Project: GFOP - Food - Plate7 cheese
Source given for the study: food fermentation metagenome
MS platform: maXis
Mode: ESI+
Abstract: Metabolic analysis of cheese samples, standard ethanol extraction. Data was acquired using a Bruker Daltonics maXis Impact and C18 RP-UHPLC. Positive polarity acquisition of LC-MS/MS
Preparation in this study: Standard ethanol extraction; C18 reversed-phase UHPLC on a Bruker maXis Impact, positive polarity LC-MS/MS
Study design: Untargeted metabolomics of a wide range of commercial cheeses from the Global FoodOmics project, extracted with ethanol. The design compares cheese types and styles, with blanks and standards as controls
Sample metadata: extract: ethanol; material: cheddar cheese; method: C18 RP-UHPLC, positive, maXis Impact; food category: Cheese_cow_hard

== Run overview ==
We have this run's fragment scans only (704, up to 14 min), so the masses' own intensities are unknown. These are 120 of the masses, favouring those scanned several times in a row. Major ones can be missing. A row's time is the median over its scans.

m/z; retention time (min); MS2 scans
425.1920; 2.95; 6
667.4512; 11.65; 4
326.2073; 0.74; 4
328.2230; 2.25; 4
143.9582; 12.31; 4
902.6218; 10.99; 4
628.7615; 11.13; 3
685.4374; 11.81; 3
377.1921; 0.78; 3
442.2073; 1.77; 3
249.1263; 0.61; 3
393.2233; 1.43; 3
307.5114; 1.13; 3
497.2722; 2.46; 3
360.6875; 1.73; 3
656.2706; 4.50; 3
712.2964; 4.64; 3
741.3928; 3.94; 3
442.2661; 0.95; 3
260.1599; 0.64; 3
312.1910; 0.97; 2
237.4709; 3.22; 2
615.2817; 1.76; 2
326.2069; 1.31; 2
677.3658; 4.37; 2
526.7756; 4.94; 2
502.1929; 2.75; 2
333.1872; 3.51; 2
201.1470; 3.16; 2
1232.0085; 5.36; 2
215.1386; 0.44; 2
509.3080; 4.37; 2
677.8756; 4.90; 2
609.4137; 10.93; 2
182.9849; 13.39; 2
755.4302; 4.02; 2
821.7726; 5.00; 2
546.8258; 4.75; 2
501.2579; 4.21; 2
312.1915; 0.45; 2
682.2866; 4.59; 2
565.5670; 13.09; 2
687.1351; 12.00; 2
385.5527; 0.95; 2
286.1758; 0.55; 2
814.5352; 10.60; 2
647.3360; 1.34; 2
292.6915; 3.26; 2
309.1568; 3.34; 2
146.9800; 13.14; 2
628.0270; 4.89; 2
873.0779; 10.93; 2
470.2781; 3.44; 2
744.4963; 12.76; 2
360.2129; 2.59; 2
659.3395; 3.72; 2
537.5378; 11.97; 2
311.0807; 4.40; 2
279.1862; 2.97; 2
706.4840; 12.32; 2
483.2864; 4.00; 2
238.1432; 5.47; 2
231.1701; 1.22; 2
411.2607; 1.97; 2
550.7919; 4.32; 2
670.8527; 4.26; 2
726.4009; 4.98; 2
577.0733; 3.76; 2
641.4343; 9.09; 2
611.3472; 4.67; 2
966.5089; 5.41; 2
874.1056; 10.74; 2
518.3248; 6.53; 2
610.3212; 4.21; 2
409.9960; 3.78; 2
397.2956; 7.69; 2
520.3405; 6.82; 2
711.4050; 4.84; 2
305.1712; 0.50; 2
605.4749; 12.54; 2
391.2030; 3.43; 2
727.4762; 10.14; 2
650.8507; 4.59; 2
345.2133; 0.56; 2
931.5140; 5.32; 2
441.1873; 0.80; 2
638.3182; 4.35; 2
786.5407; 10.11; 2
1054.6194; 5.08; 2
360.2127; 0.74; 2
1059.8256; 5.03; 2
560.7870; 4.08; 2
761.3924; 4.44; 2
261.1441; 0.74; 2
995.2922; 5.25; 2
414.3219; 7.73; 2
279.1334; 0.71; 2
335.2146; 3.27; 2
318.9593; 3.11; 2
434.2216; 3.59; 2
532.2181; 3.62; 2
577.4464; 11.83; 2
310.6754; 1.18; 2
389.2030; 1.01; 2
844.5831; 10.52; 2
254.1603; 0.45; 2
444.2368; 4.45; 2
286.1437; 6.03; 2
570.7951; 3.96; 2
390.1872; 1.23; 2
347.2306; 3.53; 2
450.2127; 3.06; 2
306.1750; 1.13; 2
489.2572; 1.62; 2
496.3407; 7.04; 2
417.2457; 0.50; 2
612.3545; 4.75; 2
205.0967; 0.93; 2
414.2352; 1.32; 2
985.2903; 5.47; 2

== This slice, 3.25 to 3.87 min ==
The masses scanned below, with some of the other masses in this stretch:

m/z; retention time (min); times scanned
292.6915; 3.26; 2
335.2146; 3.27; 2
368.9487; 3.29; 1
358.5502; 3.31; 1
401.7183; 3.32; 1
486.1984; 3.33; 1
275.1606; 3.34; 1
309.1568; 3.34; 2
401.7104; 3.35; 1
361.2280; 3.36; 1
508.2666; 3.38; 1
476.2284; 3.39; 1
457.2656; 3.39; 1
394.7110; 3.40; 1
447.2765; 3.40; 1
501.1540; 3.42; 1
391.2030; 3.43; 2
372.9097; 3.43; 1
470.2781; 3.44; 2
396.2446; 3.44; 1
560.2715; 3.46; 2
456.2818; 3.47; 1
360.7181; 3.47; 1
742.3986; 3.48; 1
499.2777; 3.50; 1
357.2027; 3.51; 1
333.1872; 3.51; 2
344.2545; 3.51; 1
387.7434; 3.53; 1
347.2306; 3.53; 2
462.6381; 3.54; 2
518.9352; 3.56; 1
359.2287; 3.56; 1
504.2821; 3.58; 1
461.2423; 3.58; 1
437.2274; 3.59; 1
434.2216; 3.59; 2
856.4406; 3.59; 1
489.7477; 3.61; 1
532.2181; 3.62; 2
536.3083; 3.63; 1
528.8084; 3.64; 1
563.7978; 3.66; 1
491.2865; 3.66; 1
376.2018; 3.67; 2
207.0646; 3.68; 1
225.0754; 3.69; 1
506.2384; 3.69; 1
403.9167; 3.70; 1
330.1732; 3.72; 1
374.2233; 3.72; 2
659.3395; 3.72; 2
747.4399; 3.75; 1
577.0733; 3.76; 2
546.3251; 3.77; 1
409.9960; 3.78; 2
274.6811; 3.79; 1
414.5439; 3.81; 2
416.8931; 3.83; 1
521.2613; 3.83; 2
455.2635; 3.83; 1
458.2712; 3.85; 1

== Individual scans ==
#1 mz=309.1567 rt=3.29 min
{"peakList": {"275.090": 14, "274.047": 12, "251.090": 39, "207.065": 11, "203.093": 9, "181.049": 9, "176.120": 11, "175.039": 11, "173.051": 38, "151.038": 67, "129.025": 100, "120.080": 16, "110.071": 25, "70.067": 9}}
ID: Fragments with one fitting formula: 120.080 C8H10N+. No formula scored well. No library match.

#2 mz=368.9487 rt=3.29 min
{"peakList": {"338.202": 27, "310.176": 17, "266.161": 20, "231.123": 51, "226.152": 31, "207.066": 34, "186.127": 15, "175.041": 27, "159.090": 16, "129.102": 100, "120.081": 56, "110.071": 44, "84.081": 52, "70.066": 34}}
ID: Fragments with one fitting formula: 159.090 C10H11N2+, 120.081 C8H10N+, 84.081 C5H10N+. No formula scored well. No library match.

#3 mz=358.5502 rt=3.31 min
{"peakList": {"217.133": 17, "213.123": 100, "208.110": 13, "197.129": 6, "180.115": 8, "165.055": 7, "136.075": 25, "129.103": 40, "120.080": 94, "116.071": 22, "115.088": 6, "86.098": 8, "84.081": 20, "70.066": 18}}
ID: Fragments with one fitting formula: 129.103 C6H13N2O+, 120.080 C8H10N+, 116.071 C5H10NO2+, 84.081 C5H10N+. No formula scored well. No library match.

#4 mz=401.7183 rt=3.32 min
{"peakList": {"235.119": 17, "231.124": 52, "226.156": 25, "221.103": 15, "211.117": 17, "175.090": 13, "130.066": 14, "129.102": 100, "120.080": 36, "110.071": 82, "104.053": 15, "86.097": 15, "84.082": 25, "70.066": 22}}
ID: Fragments with one fitting formula: 129.102 C6H13N2O+, 120.080 C8H10N+, 86.097 C5H12N+, 84.082 C5H10N+. No formula scored well. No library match.

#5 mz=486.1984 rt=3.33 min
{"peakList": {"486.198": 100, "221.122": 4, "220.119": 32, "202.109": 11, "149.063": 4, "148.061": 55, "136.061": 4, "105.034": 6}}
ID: Assigned product ions: 220.119 C10H14N5O+, 202.109 C10H12N5+, 148.061 C6H6N5+. Best ion formula, uncertain: C23H28N5O7+. Confidence 0.90.

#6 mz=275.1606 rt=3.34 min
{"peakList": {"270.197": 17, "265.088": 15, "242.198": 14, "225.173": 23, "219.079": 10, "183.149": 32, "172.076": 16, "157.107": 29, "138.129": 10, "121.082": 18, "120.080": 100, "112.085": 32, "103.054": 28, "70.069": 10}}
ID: Fragments with one fitting formula: 157.107 C6H13N4O+. No formula scored well. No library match.

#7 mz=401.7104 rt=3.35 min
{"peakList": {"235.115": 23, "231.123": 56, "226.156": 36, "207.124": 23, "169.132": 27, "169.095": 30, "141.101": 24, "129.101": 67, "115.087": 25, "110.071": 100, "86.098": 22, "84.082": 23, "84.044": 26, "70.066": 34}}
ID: Fragments with one fitting formula: 115.087 C5H11N2O+, 84.044 C4H6NO+. No formula scored well. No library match.

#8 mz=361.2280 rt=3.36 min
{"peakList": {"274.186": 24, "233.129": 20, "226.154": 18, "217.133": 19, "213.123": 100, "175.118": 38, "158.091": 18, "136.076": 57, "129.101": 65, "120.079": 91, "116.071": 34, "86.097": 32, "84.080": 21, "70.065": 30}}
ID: Fragments with one fitting formula: 136.076 C8H10NO+, 116.071 C5H10NO2+, 84.080 C5H10N+, 70.065 C4H8N+. No formula scored well. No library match.

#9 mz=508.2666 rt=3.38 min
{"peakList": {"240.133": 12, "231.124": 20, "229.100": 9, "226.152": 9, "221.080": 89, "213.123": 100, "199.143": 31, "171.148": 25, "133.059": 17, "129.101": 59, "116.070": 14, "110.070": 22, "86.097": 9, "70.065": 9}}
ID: Fragments with one fitting formula: 116.070 C5H10NO2+, 110.070 C5H8N3+, 70.065 C4H8N+. No formula scored well. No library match.

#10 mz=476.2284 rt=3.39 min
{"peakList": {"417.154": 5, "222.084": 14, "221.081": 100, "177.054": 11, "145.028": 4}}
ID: Assigned ions: 221.081 C12H13O4+, 177.054 C10H9O3+. Best ion formula, uncertain: C25H34NO8+. Confidence 0.62.

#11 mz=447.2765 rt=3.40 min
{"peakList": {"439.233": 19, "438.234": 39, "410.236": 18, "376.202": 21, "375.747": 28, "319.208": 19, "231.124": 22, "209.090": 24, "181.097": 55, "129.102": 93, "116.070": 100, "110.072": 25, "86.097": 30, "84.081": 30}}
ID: Fragments with one fitting formula: 129.102 C6H13N2O+, 116.070 C5H10NO2+, 86.097 C5H12N+, 84.081 C5H10N+. No formula scored well. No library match.

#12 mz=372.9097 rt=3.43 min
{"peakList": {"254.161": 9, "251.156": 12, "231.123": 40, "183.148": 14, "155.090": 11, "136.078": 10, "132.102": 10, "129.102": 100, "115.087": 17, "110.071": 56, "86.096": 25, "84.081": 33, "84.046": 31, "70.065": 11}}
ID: Fragments with one fitting formula: 115.087 C5H11N2O+, 86.096 C5H12N+, 84.081 C5H10N+, 70.065 C4H8N+. No formula scored well. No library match.

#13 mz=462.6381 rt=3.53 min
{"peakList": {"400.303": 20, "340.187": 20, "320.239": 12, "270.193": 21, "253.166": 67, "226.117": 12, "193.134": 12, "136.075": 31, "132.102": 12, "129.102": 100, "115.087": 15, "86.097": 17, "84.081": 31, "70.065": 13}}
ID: Fragments with one fitting formula: 132.102 C6H14NO2+, 115.087 C5H11N2O+, 86.097 C5H12N+, 84.081 C5H10N+, 70.065 C4H8N+. No formula scored well. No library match.

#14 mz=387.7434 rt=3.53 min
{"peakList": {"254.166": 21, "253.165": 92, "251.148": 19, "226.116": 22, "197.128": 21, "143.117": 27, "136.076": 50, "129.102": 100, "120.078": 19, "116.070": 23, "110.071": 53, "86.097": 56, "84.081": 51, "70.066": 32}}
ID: Fragments with one fitting formula: 136.076 C8H10NO+, 116.070 C5H10NO2+, 86.097 C5H12N+, 84.081 C5H10N+. No formula scored well. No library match.

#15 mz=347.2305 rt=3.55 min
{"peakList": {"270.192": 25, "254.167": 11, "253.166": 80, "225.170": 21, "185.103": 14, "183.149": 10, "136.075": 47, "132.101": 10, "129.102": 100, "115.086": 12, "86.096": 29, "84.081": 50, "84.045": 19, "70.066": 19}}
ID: Fragments with one fitting formula: 115.086 C5H11N2O+, 86.096 C5H12N+, 84.081 C5H10N+, 84.045 C4H6NO+, 70.066 C4H8N+. Formula candidates: C20H31N2O3+, score 0.18. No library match.

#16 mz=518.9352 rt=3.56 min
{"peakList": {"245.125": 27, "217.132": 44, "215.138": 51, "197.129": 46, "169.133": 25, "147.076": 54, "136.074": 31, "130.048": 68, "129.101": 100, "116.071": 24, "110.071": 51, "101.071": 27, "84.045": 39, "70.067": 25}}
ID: Fragments with one fitting formula: 147.076 C5H11N2O3+, 116.071 C5H10NO2+, 101.071 C4H9N2O+, 84.045 C4H6NO+. No formula scored well. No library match.

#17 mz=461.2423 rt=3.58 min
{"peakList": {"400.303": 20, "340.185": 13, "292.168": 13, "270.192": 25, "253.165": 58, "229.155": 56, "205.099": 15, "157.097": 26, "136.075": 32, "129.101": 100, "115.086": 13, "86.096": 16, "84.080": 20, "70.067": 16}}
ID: C20H37N4O6S+; most likely C20H36N4O6S as [M+H]+. No structure assigned. A better scan would help confirm this. Confidence 0.92.
Chance of each structure for C20H36N4O6S [M+H]+:
- 0.10 CCC(C)C(NC(=O)C1CCCN1C(=O)C(CCSC)NC(=O)C(N)C(C)O)C(=O)O (in silico)
- 0.05 CSCCC(NC(=O)C(N)C(C)O)C(=O)N1CCCC1C(=O)NC(CC(C)C)C(=O)O (in silico)
- 0.85 none of these

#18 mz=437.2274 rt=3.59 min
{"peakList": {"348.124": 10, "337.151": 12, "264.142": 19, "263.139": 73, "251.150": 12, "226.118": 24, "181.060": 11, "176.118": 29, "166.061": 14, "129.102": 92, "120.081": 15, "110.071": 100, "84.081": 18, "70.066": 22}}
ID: Fragments with one fitting formula: 120.081 C8H10N+, 84.081 C5H10N+. No formula scored well. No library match.

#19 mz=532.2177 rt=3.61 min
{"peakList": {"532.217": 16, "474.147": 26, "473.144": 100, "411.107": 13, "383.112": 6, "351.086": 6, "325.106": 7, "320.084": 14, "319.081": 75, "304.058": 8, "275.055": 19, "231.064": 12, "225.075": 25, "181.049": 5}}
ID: Precursor loses C3H9N to 473.144. Assigned ions: 473.144 C24H25O10+, 319.081 C16H15O7+, 225.075 C11H13O5+. C27H34NO10+; most likely C27H34NO10 as [M]+. No structure assigned. Confidence 0.80.
Chance of each structure for C27H34NO10 [M]+:
- 0.12 COc1cc(C2c3c(cc(OC)c(O)c3OC)C=C(C(=O)O)C2C(=O)OCC[N+](C)(C)C)cc(OC)c1O (in silico)
- 0.88 none of these

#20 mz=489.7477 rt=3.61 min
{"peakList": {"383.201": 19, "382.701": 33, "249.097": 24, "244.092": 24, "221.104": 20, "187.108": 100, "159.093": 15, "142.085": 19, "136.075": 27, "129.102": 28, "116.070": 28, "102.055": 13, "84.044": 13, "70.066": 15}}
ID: Fragments with one fitting formula: 129.102 C6H13N2O+, 116.070 C5H10NO2+, 102.055 C4H8NO2+, 84.044 C4H6NO+. No formula scored well. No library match.

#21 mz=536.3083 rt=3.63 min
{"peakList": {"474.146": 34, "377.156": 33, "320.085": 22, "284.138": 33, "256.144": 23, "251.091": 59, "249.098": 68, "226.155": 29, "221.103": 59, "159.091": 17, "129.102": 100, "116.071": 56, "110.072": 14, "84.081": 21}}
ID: Fragments with one fitting formula: 116.071 C5H10NO2+, 84.081 C5H10N+. No formula scored well. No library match.

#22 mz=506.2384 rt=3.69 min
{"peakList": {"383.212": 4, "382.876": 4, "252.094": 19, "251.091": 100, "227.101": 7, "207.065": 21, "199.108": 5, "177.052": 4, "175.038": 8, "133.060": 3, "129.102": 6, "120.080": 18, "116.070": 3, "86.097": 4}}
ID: Assigned product ions: 251.091 C13H15O5+, 207.065 C11H11O4+, 175.038 C10H7O3+, 120.080 C8H10N+. Best ion formula, uncertain: C26H36NO9+. Confidence 0.53.

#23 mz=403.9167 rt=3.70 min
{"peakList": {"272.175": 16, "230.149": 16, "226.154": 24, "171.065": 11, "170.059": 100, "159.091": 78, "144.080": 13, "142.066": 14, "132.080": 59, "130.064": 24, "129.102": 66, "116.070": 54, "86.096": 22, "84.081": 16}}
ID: Fragments with one fitting formula: 159.091 C10H11N2+, 132.080 C9H10N+, 130.064 C9H8N+, 116.070 C5H10NO2+, 86.096 C5H12N+. No formula scored well. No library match.

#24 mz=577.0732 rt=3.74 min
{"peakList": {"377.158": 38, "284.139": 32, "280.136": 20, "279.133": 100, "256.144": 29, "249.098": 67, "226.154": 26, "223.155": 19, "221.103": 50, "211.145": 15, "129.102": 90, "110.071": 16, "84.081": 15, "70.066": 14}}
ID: Fragments with one fitting formula: 84.081 C5H10N+. No formula scored well. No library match.

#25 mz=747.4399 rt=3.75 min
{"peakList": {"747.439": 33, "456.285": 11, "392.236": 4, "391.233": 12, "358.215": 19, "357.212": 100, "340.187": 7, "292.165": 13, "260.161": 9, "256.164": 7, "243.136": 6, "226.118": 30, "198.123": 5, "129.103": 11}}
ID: Assigned product ions: 456.285 C26H38N3O4+, 292.165 C15H22N3O3+, 226.118 C10H16N3O3+, 129.103 C6H13N2O+. [M+H]+ of C36H58N8O9; a weak lead is CC(C)CC(NC(=O)C(CCC(N)=O)NC(=O)C1CCCN1C(=O)C(NC(=O)C(CCCCN)NC(=O)C(N)Cc1ccc(O)cc1)C(C)C)C(=O)O or something close to it. Confidence 0.52.
Chance of each structure for C36H58N8O9 [M+H]+:
- 0.21 CC(C)CC(NC(=O)C(CCC(N)=O)NC(=O)C1CCCN1C(=O)C(NC(=O)C(CCCCN)NC(=O)C(N)Cc1ccc(O)cc1)C(C)C)C(=O)O
- 0.79 none of these

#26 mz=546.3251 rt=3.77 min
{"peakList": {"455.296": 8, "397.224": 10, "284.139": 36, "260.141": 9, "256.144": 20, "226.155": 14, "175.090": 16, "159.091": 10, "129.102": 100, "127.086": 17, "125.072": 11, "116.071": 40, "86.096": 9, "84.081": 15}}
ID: Fragments with one fitting formula: 159.091 C10H11N2+, 116.071 C5H10NO2+, 86.096 C5H12N+, 84.081 C5H10N+. No formula scored well. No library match.

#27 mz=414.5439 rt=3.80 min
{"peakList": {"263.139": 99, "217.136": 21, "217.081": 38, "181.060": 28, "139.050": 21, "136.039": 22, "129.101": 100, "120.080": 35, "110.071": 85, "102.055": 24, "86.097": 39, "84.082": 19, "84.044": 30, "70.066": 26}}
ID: Fragments with one fitting formula: 120.080 C8H10N+, 102.055 C4H8NO2+, 86.097 C5H12N+, 84.044 C4H6NO+, 70.066 C4H8N+. No formula scored well. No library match.

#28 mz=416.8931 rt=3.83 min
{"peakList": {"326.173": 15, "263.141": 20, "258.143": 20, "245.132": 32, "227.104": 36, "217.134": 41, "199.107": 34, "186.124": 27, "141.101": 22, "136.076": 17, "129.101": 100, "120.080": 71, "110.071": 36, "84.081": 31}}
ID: Fragments with one fitting formula: 136.076 C8H10NO+, 120.080 C8H10N+, 84.081 C5H10N+. No formula scored well. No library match.

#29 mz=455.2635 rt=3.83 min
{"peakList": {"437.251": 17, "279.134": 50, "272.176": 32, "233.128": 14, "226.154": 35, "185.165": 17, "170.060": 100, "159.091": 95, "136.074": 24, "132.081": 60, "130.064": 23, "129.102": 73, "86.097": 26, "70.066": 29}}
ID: Precursor loses H2O to 437.251. Best ion formula, uncertain: C25H35N4O4+. Confidence 0.52.
Chance of each structure for C25H34N4O4 [M+H]+:
- 0.21 NC(Cc1c[nH]c2ccccc12)C(=O)N1CCC(C(=O)NCC2CCC(C(=O)O)CC2)CC1
- 0.79 none of these

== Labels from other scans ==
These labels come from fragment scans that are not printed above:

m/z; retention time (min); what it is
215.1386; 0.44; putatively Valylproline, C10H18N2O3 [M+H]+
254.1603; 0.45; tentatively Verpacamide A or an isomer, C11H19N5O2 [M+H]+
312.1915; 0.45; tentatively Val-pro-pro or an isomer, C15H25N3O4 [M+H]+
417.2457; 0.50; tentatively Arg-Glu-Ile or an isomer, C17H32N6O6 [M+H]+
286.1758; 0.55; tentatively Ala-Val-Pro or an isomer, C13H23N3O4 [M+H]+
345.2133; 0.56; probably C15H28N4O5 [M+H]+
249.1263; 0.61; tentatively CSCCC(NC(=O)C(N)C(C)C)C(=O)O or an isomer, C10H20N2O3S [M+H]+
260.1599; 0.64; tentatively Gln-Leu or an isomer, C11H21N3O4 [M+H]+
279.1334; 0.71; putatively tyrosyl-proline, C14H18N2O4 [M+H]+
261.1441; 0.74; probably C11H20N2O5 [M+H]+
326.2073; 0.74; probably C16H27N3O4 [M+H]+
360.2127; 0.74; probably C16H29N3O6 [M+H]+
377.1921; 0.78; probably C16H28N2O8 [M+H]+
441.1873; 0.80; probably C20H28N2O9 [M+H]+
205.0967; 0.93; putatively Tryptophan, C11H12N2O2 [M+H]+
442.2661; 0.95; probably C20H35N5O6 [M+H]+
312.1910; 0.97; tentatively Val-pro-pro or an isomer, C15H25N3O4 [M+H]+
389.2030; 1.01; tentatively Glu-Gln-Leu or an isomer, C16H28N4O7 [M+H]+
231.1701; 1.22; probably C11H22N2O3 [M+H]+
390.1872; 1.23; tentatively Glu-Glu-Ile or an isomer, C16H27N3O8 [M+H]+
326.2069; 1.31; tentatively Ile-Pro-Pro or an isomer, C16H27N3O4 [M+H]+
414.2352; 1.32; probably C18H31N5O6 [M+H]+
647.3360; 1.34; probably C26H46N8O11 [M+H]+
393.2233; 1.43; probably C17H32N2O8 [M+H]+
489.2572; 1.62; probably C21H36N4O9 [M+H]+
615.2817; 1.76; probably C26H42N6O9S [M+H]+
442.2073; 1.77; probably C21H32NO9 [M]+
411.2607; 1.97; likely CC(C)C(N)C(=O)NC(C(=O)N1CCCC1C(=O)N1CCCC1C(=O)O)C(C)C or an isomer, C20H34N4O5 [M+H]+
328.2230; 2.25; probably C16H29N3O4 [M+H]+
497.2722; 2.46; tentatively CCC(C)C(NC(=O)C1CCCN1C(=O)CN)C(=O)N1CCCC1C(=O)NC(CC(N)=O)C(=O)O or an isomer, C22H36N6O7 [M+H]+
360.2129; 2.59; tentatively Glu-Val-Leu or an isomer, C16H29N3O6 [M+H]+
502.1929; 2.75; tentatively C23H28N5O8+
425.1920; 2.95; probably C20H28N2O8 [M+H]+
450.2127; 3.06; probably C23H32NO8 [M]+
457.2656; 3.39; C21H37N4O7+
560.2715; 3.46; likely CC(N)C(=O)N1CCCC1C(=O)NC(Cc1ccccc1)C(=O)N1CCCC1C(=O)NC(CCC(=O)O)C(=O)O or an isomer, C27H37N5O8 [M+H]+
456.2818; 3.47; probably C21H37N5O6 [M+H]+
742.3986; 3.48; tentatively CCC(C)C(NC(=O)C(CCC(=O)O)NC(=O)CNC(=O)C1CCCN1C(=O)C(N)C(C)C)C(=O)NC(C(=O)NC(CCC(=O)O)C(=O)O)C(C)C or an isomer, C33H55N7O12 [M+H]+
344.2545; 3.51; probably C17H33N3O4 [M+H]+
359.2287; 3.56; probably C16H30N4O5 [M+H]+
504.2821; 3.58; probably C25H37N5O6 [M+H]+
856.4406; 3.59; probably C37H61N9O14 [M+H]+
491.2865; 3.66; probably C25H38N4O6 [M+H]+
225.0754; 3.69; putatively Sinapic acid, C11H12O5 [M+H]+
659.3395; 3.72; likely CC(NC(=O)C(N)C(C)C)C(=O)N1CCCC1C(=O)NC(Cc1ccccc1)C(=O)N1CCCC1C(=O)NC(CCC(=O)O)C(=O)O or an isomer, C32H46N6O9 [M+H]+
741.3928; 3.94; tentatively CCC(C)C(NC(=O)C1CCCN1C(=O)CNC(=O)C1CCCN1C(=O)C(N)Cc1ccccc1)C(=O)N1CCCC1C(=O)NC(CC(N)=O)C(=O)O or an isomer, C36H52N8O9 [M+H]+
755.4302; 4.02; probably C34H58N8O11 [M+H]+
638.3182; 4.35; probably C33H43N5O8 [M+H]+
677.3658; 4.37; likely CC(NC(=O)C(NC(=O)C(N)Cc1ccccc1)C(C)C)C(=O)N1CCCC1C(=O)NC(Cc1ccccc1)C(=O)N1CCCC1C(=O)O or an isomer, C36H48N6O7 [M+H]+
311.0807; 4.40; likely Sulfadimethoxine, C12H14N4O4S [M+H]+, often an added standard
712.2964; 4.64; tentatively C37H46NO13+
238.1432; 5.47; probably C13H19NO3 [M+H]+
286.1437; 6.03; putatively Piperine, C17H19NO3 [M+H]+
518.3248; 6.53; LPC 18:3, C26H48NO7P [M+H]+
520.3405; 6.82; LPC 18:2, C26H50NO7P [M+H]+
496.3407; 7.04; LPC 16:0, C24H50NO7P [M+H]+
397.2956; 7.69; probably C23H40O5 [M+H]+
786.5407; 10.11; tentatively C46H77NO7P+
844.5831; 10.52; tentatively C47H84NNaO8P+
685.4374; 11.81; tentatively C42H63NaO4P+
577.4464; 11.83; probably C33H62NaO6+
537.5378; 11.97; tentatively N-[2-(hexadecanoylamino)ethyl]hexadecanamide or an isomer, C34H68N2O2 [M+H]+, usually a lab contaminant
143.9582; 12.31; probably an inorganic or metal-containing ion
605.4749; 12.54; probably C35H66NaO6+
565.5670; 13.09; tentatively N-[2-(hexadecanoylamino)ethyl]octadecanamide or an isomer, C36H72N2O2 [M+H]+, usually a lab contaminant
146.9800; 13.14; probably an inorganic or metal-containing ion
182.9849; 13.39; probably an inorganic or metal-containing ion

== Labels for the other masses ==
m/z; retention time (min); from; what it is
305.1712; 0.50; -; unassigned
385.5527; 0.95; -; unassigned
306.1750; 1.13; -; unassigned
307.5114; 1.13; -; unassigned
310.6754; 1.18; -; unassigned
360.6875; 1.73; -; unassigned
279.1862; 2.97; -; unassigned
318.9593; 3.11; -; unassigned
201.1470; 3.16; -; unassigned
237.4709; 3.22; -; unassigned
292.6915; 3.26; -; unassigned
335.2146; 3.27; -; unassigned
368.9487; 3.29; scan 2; unassigned
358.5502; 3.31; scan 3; unassigned
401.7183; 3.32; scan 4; unassigned
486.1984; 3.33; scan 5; tentatively C23H28N5O7+
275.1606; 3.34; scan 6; unassigned
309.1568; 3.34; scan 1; unassigned
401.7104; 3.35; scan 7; unassigned
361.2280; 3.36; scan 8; unassigned
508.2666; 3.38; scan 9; unassigned
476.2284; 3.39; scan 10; tentatively C25H34NO8+
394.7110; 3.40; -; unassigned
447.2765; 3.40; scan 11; unassigned
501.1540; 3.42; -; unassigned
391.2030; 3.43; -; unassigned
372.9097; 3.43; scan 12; unassigned
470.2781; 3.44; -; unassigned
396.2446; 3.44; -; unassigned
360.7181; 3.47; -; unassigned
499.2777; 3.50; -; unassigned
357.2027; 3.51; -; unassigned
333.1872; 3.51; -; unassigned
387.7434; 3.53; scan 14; unassigned
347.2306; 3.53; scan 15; unassigned
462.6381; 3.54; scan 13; unassigned
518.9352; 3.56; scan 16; unassigned
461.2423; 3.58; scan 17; probably C20H36N4O6S [M+H]+
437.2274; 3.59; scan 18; unassigned
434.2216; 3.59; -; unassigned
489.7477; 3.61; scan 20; unassigned
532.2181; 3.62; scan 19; probably C27H34NO10 [M]+
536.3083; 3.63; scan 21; unassigned
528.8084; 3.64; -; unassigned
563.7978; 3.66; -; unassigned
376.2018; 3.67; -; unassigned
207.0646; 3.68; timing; probably [M+H-H2O]+ of the molecule that gives 225.0754 (putatively Sinapic acid)
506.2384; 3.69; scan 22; tentatively C26H36NO9+
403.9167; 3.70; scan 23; unassigned
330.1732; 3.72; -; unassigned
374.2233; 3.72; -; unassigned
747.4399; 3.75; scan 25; tentatively CC(C)CC(NC(=O)C(CCC(N)=O)NC(=O)C1CCCN1C(=O)C(NC(=O)C(CCCCN)NC(=O)C(N)Cc1ccc(O)cc1)C(C)C)C(=O)O or an isomer, C36H58N8O9 [M+H]+
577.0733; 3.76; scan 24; unassigned
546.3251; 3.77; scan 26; unassigned
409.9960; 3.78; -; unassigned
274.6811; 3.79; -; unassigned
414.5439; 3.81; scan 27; unassigned
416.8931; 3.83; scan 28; unassigned
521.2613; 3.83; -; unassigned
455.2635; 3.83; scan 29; tentatively C25H35N4O4+
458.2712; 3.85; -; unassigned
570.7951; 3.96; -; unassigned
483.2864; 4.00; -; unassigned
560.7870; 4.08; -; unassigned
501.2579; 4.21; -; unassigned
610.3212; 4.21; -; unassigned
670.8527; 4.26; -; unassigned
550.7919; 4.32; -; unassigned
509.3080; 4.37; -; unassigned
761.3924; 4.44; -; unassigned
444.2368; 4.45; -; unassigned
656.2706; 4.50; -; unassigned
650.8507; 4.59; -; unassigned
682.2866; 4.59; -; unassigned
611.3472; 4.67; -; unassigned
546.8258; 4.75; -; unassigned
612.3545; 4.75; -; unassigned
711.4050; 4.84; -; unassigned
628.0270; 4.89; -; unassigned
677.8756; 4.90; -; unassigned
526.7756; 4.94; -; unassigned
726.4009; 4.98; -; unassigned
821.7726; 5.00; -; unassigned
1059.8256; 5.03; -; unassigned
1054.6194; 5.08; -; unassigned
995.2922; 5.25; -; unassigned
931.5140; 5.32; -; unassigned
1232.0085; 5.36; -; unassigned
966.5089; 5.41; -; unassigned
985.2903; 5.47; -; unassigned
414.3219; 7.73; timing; probably [M+NH4]+ of the molecule that gives 397.2956 (C23H40O5)
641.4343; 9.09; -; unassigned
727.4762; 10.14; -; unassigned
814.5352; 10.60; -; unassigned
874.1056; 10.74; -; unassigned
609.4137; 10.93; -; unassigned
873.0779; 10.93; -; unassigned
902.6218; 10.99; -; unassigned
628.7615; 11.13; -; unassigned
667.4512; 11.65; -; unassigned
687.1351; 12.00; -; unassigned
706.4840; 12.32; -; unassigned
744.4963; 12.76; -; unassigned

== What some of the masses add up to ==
- At 3.69 min, 2 masses probably come from one molecule, putatively Sinapic acid (C11H12O5): 225.0754 [M+H]+ and 207.0646 [M+H-H2O]+.
- At 7.69 min, 2 masses probably come from one molecule, C23H40O5: 397.2956 [M+H]+ and 414.3219 [M+NH4]+.